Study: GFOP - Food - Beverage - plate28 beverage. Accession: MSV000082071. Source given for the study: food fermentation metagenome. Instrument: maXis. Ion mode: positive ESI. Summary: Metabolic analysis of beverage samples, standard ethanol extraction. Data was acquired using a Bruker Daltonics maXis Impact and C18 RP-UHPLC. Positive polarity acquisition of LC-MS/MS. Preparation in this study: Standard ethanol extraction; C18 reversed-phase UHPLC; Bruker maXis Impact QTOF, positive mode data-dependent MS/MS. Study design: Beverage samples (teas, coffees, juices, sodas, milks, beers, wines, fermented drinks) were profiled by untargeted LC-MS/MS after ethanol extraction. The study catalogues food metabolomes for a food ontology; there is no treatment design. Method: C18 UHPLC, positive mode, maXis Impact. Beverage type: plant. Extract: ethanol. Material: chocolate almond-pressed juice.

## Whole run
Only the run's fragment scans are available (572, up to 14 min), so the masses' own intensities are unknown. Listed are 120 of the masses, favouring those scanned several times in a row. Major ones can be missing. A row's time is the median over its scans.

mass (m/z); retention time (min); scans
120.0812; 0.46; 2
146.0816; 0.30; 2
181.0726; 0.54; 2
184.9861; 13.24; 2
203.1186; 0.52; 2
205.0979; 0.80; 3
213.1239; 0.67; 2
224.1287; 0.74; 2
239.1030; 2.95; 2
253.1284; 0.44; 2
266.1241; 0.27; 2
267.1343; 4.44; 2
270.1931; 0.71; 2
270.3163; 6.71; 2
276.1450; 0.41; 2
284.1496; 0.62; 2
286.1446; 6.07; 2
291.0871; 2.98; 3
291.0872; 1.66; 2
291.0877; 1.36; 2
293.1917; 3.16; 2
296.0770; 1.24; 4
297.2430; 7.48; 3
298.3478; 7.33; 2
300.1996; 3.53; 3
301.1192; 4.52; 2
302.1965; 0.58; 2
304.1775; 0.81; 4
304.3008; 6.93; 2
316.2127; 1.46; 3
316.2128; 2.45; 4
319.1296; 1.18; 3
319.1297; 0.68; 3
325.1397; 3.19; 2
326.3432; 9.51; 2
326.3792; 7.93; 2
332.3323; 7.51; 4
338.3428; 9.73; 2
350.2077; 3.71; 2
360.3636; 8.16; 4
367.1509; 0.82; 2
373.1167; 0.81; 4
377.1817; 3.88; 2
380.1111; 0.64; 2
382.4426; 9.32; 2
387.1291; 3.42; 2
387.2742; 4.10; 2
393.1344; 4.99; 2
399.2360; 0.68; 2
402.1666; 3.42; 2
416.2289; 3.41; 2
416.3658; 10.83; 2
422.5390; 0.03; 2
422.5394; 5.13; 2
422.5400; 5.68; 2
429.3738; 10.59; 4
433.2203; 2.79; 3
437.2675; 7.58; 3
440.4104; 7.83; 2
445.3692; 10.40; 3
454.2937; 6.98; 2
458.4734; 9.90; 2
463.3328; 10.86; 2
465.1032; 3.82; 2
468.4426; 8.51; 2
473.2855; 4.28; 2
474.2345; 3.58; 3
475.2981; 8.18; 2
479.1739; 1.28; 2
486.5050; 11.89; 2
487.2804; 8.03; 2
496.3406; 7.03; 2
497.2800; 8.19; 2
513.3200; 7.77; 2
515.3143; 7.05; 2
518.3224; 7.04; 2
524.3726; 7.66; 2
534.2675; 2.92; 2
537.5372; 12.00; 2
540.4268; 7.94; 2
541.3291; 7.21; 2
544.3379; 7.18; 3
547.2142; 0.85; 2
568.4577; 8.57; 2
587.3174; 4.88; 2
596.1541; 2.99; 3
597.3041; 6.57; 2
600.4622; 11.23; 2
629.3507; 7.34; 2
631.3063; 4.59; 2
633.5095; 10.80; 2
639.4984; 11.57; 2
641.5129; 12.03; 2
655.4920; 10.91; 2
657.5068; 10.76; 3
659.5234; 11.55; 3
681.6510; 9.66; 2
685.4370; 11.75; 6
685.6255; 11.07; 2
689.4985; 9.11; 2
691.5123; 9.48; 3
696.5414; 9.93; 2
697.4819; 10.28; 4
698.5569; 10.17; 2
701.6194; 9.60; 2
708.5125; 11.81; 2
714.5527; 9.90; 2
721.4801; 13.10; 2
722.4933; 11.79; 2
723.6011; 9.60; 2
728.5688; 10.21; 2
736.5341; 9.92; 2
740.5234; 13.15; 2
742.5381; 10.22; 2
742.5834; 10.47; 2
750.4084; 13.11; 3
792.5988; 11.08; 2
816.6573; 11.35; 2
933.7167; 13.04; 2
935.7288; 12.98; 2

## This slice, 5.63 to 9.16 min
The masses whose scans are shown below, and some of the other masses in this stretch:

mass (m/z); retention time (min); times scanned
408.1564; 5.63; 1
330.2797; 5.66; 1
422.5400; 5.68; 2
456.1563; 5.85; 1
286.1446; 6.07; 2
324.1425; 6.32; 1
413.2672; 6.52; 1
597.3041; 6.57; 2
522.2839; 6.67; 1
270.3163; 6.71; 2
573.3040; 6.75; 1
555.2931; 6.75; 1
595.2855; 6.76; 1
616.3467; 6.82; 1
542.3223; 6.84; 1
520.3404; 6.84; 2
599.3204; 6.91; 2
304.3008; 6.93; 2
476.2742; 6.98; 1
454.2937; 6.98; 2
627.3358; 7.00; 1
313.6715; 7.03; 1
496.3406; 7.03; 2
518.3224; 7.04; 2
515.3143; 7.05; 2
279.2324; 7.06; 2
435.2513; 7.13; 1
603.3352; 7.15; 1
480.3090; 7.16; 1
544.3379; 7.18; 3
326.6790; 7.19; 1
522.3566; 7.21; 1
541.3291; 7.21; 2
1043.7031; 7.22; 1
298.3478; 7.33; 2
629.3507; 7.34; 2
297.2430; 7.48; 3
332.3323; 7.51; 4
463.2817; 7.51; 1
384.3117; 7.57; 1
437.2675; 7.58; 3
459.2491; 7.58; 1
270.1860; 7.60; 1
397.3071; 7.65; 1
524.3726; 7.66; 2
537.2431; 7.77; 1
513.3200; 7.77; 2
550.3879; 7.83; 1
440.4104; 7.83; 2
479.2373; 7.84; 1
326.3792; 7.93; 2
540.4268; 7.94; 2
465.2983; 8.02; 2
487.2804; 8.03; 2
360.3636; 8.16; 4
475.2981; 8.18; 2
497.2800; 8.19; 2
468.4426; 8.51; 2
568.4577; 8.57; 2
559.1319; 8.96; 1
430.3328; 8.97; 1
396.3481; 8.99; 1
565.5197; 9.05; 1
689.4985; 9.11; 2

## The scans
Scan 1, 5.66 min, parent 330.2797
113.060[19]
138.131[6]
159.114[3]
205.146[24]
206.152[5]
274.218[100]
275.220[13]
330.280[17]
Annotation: Losses from the precursor: C4H8 to 274.218. Tentative formulas, best first: C22H36NO+ 0.19. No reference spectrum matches.

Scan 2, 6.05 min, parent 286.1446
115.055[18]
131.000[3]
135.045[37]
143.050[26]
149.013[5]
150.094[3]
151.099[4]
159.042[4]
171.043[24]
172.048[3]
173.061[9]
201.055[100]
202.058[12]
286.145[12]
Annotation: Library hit: Piperine; C17H19NO3; [M+H]+; N1(C(=O)C=CC=Cc2ccc3c(c2)OCO3)CCCCC1. Belongs to Alkaloids and derivatives.
Assigned peaks: m/z 115.055 C9H7+; m/z 135.045 C8H7O2+; m/z 143.050 C10H7O+; m/z 173.061 C11H9O2+ from *C=CC=Cc1ccc2c(c1)OCO2; m/z 201.055 C12H9O3+ from *C(=O)C=CC=Cc1ccc2c(c1)OCO2; m/z 286.145 C17H20NO3+ (precursor)

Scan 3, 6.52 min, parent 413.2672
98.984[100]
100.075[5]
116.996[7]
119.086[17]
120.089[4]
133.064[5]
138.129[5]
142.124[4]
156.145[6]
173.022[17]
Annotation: Low-mass fragments fit 119.086 C9H11+. Tentative formulas, best first: C19H42O7P+ 0.32; C24H38NaO4+ 0.24. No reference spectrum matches.

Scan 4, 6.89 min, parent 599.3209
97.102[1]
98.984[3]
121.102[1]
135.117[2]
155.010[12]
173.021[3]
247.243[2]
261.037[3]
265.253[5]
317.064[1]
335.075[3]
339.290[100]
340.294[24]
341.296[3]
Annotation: C27H52O12P+; most likely C27H51O12P as [M+H]+. No structure assigned. Likely class: Glycerophospholipids.
Assigned peaks: m/z 155.010 C3H8O5P+; m/z 265.253 C18H33O+; m/z 339.290 C21H39O3+

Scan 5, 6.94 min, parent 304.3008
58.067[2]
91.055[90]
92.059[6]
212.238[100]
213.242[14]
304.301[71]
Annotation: Benzododecinium, CCCCCCCCCCCC[N+](C)(C)Cc1ccccc1 or a close isomer (C21H38N, [M]+). Likely class: Benzene and substituted derivatives.
Assigned peaks: m/z 91.055 C7H7+; m/z 212.238 C14H30N+; m/z 304.301 C21H38N+ (precursor)

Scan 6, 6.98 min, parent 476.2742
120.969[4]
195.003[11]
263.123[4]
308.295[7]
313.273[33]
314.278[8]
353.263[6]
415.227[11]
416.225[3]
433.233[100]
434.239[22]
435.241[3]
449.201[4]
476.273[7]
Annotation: A weak lead: LPE 16:0, C21H44NO7P, [M+Na]+. This ion alone may not settle the call.
Assigned peaks: m/z 195.003 C3H9NaO6P+; m/z 308.295 C20H38NO+; m/z 433.233 C19H39NaO7P+; m/z 476.273 C21H44NNaO7P+ (precursor)

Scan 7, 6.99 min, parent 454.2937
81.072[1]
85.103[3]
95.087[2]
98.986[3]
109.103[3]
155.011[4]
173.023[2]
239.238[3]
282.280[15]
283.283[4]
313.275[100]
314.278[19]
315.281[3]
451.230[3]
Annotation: Elutes with scan 6, and together they fit one molecule, C21H44NO7P, as [M+Na]+ there and [M+H]+ here. Fragments are those of a lysophosphatidylethanolamine. Mass fits LPE 16:0, C21H44NO7P, as [M+H]+.
Assigned peaks: m/z 282.280 C18H36NO+; m/z 313.275 C19H37O3+

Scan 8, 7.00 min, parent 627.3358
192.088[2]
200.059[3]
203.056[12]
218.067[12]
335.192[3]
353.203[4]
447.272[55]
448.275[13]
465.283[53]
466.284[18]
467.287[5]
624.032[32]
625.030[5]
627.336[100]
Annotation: C30H52NaO12+; most likely C30H52O12 as [M+Na]+. No structure assigned.
Chance of each structure for C30H52O12 [M+Na]+: CCCCCC=CCC=CCCCCCCCC(=O)OCC1(OC2OC(CO)C(O)C(O)C2O)OC(CO)C(O)C1O (18%); CCCCCC=CCC=CCCCCCCCC(=O)OC1C(O)C(CO)OC1(CO)OC1OC(CO)C(O)C(O)C1O (9%); CCCCCC=CCC=CCCCCCCCC(=O)OCC1OC(OC2(CO)OC(CO)C(O)C2O)C(O)C(O)C1O (9%); CCCCCC=CCC=CCCCCCCCC(=O)C1(O)C(O)C(CO)OC(OC2(CO)OC(CO)C(O)C2O)C1O (4%); not listed (60%)
Assigned peaks: m/z 203.056 C8H11O6+; m/z 447.272 C24H40NaO6+; m/z 465.283 C24H42NaO7+; m/z 627.336 C30H52NaO12+ (precursor)

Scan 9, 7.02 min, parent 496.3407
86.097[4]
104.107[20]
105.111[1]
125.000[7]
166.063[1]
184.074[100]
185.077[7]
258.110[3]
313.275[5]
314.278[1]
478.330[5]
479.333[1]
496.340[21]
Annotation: [M+H]+ of LPC 16:0, C24H50NO7P (rule-based lipid annotation).
Assigned peaks: m/z 104.107 C5H14NO+; m/z 125.000 C2H6O4P+; m/z 184.074 C5H15NO4P+; m/z 313.275 C19H37O3+; m/z 478.330 C24H49NO6P+; m/z 496.340 C24H51NO7P+ (precursor)

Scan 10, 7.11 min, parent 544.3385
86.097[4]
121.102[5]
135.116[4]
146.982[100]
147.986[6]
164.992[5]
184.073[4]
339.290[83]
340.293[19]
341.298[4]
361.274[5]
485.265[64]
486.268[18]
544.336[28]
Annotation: C26H52NNaO7P+; most likely C26H52NO7P as [M+Na]+. No structure assigned. Likely class: Glycerophospholipids.
Assigned peaks: m/z 86.097 C5H12N+; m/z 121.102 C9H13+; m/z 146.982 C2H5NaO4P+; m/z 339.290 C21H39O3+; m/z 485.265 C23H43NaO7P+; m/z 544.336 C26H52NNaO7P+ (precursor)

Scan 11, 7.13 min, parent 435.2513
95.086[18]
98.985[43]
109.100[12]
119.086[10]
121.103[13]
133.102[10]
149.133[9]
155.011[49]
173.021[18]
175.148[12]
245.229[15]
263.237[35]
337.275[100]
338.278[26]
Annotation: A weak lead: LPA 18:2, C21H39O7P, [M+H]+.
Assigned peaks: m/z 95.086 C7H11+; m/z 98.985 H4O4P+; m/z 119.086 C9H11+; m/z 133.102 C10H13+; m/z 149.133 C11H17+; m/z 155.011 C3H8O5P+; m/z 173.021 C3H10O6P+; m/z 175.148 C13H19+; m/z 263.237 C18H31O+; m/z 337.275 C21H37O3+

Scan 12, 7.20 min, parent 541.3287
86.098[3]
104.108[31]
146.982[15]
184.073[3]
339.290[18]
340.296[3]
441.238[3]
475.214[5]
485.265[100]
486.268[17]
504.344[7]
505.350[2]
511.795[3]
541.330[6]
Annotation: Losses from the precursor: C4H8 to 485.265. Low-mass fragments fit 104.108 C5H14NO+. No confident formula. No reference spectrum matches.

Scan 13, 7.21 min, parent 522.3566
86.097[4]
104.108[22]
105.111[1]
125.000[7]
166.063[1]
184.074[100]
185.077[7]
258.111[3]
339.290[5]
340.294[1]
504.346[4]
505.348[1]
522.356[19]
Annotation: Appears at about the same time as scan 10, and together they fit one molecule, C26H52NO7P, as [M+Na]+ there and [M+H]+ here. Fragments are those of a lysophosphatidylcholine. Mass fits LPC 18:1, C26H52NO7P, as [M+H]+.
Assigned peaks: m/z 104.108 C5H14NO+; m/z 125.000 C2H6O4P+; m/z 184.074 C5H15NO4P+; m/z 339.290 C21H39O3+; m/z 504.346 C26H51NO6P+; m/z 522.356 C26H53NO7P+ (precursor)

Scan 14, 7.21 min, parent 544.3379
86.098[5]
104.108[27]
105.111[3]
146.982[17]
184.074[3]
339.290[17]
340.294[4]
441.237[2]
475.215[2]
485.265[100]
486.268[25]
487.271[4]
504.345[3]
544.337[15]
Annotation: Appears at about the same time as scan 13, and the two masses fit one molecule, C26H52NO7P, as [M+H]+ there and [M+Na]+ here. The ion is then C26H52NNaO7P+.
Assigned peaks: m/z 104.108 C5H14NO+; m/z 146.982 C2H5NaO4P+; m/z 339.290 C21H39O3+; m/z 485.265 C23H43NaO7P+; m/z 544.337 C26H52NNaO7P+ (precursor)

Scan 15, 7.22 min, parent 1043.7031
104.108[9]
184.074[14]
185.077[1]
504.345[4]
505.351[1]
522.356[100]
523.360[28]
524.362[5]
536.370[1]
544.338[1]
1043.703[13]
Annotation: Appears at about the same time as scan 13, and together they fit one molecule, C26H52NO7P, as [M+H]+ there and [2M+H]+ here. The ion is then C52H105N2O14P2+.

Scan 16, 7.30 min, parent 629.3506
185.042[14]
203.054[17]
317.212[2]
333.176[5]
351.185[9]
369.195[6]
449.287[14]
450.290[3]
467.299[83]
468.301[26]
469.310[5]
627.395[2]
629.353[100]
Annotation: C30H54NaO12+; most likely C30H54O12 as [M+Na]+. No structure assigned.
Chance of each structure for C30H54O12 [M+Na]+: CCCCCCCCC=CCCCCCCCC(=O)OCC1OC(CO)(OC2OC(CO)C(O)C(O)C2O)C(O)C1O (8%); CCCCCCCCC=CCCCCCCCC(=O)OC1C(O)C(CO)OC1(CO)OC1OC(CO)C(O)C(O)C1O (7%); CCCCCCCCC=CCCCCCCCC(=O)OCC1OC(OC2OC(CO)C(O)C(O)C2O)C(O)C(O)C1O (6%); CCCCCCCCC=CCCCCCCCC(=O)OCC1(OC2OC(CO)C(O)C(O)C2O)OC(CO)C(O)C1O (3%); not listed (76%)
Assigned peaks: m/z 185.042 C6H10NaO5+; m/z 449.287 C24H42NaO6+; m/z 467.299 C24H44NaO7+; m/z 629.353 C30H54NaO12+ (precursor)

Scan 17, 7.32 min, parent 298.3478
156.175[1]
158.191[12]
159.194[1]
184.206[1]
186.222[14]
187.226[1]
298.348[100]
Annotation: Composition C20H44N+; not identified further. Likely class: Organonitrogen compounds.
Assigned peaks: m/z 156.175 C10H22N+; m/z 158.191 C10H24N+; m/z 184.206 C12H26N+; m/z 186.222 C12H28N+; m/z 298.348 C20H44N+ (precursor)

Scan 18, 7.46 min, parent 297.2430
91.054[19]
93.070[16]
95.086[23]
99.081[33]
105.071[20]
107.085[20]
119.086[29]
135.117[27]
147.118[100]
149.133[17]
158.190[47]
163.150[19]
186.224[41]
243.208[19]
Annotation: Composition C18H33O3+; not identified further.
Assigned peaks: m/z 91.054 C7H7+; m/z 93.070 C7H9+; m/z 95.086 C7H11+; m/z 99.081 C6H11O+; m/z 107.085 C8H11+; m/z 119.086 C9H11+; m/z 135.117 C10H15+; m/z 147.118 C11H15+; m/z 149.133 C11H17+

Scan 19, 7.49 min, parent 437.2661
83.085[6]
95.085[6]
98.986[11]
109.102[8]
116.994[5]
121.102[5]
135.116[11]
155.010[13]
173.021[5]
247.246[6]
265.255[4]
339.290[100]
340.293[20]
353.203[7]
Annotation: C21H42O7P+; most likely C21H41O7P as [M+H]+. No structure assigned. Likely class: Glycerophospholipids.
Assigned peaks: m/z 83.085 C6H11+; m/z 95.085 C7H11+; m/z 109.102 C8H13+; m/z 121.102 C9H13+; m/z 155.010 C3H8O5P+; m/z 173.021 C3H10O6P+; m/z 339.290 C21H39O3+

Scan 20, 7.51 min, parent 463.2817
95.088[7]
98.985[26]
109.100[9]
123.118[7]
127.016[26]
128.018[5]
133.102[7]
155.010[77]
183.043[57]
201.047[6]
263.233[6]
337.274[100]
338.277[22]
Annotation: Tentatively CCCCCC=CCC=CCCCCCCCC(=O)OCC(O)COP(=O)(O)OCC or a related isomer (C23H43O7P, [M+H]+). Likely class: Glycerophospholipids.
Chance of each structure for C23H43O7P [M+H]+: CCCCCC=CCC=CCCCCCCCC(=O)OCC(O)COP(=O)(O)OCC (41%); CCCCCC=CCC=CCCCCCCCC(=O)OC(CO)COP(=O)(O)OCC (in silico) (5%); not listed (54%)
Assigned peaks: m/z 98.985 H4O4P+; m/z 123.118 C9H15+; m/z 127.016 C2H8O4P+; m/z 133.102 C10H13+; m/z 155.010 C3H8O5P+; m/z 183.043 C5H12O5P+; m/z 337.274 C21H37O3+

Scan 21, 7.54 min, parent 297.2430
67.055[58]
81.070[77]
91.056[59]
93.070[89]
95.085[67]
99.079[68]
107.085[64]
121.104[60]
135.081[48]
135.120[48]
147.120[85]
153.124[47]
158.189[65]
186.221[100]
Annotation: Composition C18H33O3+; not identified further.

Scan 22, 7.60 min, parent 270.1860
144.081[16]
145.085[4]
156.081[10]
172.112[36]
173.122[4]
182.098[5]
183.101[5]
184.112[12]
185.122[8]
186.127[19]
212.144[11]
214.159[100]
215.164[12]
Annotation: C18H24NO+; most likely C18H23NO as [M+H]+. No structure assigned.
Assigned peaks: m/z 144.081 C10H10N+; m/z 156.081 C11H10N+; m/z 172.112 C12H14N+; m/z 184.112 C13H14N+; m/z 212.144 C15H18N+; m/z 214.159 C15H20N+

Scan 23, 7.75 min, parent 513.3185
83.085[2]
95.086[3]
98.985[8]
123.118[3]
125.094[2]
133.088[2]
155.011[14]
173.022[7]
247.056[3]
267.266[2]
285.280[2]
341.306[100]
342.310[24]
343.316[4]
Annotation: Likely the lipid LPG 18:0 (C24H49O9P, [M+H]+).
Assigned peaks: m/z 98.985 H4O4P+; m/z 155.011 C3H8O5P+; m/z 173.022 C3H10O6P+; m/z 341.306 C21H41O3+

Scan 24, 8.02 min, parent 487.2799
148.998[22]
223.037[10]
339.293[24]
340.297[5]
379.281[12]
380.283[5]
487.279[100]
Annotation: C23H45NaO7P+; most likely C23H45O7P as [M+Na]+. No structure assigned.

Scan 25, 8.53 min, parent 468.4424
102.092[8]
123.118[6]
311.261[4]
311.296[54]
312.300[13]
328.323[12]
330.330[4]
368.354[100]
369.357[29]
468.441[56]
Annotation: Tentatively CCCCCCCCCCCCCCCCCC(=O)OCCN1C(C)(C)CC(O)CC1(C)C or a related isomer (C29H57NO3, [M+H]+). Likely class: Fatty Acyls.
Assigned peaks: m/z 102.092 C5H12NO+; m/z 311.296 C20H39O2+; m/z 328.323 C20H42NO2+; m/z 368.354 C23H46NO2+; m/z 468.441 C29H58NO3+ (precursor)

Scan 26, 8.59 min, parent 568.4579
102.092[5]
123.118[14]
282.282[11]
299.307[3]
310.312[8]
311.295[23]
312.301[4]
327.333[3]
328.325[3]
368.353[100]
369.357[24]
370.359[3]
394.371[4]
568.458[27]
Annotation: C33H62NO6+; most likely C33H61NO6 as [M+H]+. No structure assigned.
Chance of each structure for C33H61NO6 [M+H]+: CCCCCCCCCCCCCCCCCC(=O)OCCN1C(C)(C)CC(OC(=O)CCC(=O)O)CC1(C)C (in silico) (21%); not listed (79%)
Assigned peaks: m/z 102.092 C5H12NO+; m/z 123.118 C9H15+; m/z 310.312 C20H40NO+; m/z 311.295 C20H39O2+; m/z 368.353 C23H46NO2+; m/z 568.458 C33H62NO6+ (precursor)

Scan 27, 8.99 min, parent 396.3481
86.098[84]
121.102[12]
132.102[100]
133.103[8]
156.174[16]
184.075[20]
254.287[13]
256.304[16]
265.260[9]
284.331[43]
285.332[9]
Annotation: Low-mass fragments fit 132.102 C6H14NO2+, 121.102 C9H13+. No confident formula. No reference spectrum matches.

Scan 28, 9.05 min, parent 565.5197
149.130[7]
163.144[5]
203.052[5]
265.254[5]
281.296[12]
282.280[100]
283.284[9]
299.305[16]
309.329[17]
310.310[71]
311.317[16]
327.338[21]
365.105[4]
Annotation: Best ion formula, uncertain: C36H69O4+. This spectrum alone may not be enough to confirm it. Much of the strong signal is not assigned to this ion.

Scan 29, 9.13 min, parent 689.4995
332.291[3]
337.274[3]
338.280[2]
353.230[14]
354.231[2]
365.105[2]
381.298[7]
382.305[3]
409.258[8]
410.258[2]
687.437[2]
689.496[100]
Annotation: Best ion formula, uncertain: C39H70NaO8+.
Assigned peaks: m/z 337.274 C21H37O3+; m/z 353.230 C18H34NaO5+; m/z 381.298 C21H42NaO4+; m/z 409.258 C21H38NaO6+; m/z 689.496 C39H70NaO8+ (precursor)

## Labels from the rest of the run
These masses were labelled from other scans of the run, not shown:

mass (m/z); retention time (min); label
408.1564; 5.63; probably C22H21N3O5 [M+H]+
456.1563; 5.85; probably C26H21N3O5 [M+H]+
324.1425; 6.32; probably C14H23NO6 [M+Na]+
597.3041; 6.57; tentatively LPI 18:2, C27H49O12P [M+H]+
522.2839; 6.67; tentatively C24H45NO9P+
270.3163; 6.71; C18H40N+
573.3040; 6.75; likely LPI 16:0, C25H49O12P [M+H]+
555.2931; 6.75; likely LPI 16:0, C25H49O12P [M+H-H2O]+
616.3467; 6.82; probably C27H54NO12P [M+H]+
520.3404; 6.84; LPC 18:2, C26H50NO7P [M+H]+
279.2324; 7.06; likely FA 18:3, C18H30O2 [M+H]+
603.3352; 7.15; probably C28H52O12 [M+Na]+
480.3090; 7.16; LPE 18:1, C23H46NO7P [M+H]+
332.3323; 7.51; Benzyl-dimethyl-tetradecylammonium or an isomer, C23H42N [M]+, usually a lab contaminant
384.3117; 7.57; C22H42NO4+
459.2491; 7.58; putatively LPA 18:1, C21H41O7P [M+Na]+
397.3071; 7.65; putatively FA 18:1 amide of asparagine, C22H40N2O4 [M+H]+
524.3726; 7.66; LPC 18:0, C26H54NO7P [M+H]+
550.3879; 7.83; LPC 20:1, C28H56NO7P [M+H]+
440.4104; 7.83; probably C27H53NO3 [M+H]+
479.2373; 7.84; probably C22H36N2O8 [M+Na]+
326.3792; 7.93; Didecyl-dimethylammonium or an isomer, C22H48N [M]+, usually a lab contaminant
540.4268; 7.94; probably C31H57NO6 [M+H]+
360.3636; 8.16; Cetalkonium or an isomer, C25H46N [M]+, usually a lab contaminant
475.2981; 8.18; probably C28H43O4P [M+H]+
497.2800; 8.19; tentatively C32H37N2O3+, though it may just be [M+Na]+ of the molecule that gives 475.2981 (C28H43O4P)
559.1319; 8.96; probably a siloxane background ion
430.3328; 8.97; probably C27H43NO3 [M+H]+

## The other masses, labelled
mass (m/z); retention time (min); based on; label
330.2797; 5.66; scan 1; unknown
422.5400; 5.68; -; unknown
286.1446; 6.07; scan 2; putatively Piperine, C17H19NO3 [M+H]+
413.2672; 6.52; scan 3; unknown
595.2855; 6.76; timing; probably [M+Na]+ of the molecule that gives 573.3040 (likely LPI 16:0)
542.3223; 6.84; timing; probably [M+Na]+ of the molecule that gives 520.3404 (LPC 18:2)
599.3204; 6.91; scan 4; probably C27H51O12P [M+H]+
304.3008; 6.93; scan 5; Benzododecinium or an isomer, C21H38N [M]+, usually a lab contaminant
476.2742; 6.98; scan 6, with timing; probably [M+Na]+ of the molecule that gives 454.2937 (LPE 16:0)
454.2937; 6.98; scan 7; LPE 16:0, C21H44NO7P [M+H]+
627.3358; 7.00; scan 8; probably C30H52O12 [M+Na]+
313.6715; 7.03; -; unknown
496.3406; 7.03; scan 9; LPC 16:0, C24H50NO7P [M+H]+
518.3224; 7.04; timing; probably [M+Na]+ of the molecule that gives 496.3406 (LPC 16:0)
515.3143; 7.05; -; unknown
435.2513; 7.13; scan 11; tentatively LPA 18:2, C21H39O7P [M+H]+
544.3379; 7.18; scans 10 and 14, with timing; probably [M+Na]+ of the molecule that gives 522.3566 (LPC 18:1)
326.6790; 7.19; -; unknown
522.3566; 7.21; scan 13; LPC 18:1, C26H52NO7P [M+H]+
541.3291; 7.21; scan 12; unknown
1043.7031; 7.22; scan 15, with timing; probably [2M+H]+ of the molecule that gives 522.3566 (LPC 18:1)
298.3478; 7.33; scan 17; C20H44N+
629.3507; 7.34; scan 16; probably C30H54O12 [M+Na]+
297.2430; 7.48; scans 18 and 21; C18H33O3+
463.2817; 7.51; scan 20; tentatively CCCCCC=CCC=CCCCCCCCC(=O)OCC(O)COP(=O)(O)OCC or an isomer, C23H43O7P [M+H]+
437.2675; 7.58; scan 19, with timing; probably [M+H]+ of the molecule that gives 459.2491 (putatively LPA 18:1)
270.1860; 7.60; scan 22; probably C18H23NO [M+H]+
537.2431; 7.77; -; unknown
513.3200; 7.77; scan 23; likely LPG 18:0, C24H49O9P [M+H]+
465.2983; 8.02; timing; probably [M+H]+ of the molecule that gives 487.2804 (C23H45O7P)
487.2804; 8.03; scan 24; probably C23H45O7P [M+Na]+
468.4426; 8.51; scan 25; tentatively CCCCCCCCCCCCCCCCCC(=O)OCCN1C(C)(C)CC(O)CC1(C)C or an isomer, C29H57NO3 [M+H]+, usually a lab contaminant
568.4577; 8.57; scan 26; probably C33H61NO6 [M+H]+
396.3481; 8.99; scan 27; unknown
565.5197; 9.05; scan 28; tentatively C36H69O4+ (the spectrum may be mixed)
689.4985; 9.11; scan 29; tentatively C39H70NaO8+

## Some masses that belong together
- At 6.75 min, 2 masses probably come from one molecule, likely LPI 16:0 (C25H49O12P): 573.3040 [M+H]+ and 595.2855 [M+Na]+.
- At 6.84 min, 2 masses probably come from one molecule, LPC 18:2 (C26H50NO7P): 520.3404 [M+H]+ and 542.3223 [M+Na]+.
- At 6.98 min, 2 masses probably come from one molecule, LPE 16:0 (C21H44NO7P): 454.2937 [M+H]+ and 476.2742 [M+Na]+.
- At 7.03 min, 2 masses probably come from one molecule, LPC 16:0 (C24H50NO7P): 496.3406 [M+H]+ and 518.3224 [M+Na]+.
- At 7.21 min, 3 masses probably come from one molecule, LPC 18:1 (C26H52NO7P): 522.3566 [M+H]+, 544.3379 [M+Na]+ and 1043.7031 [2M+H]+.
- At 7.58 min, 2 masses probably come from one molecule, putatively LPA 18:1 (C21H41O7P): 459.2491 [M+Na]+ and 437.2675 [M+H]+.
- At 8.03 min, 2 masses probably come from one molecule, C23H45O7P: 487.2804 [M+Na]+ and 465.2983 [M+H]+.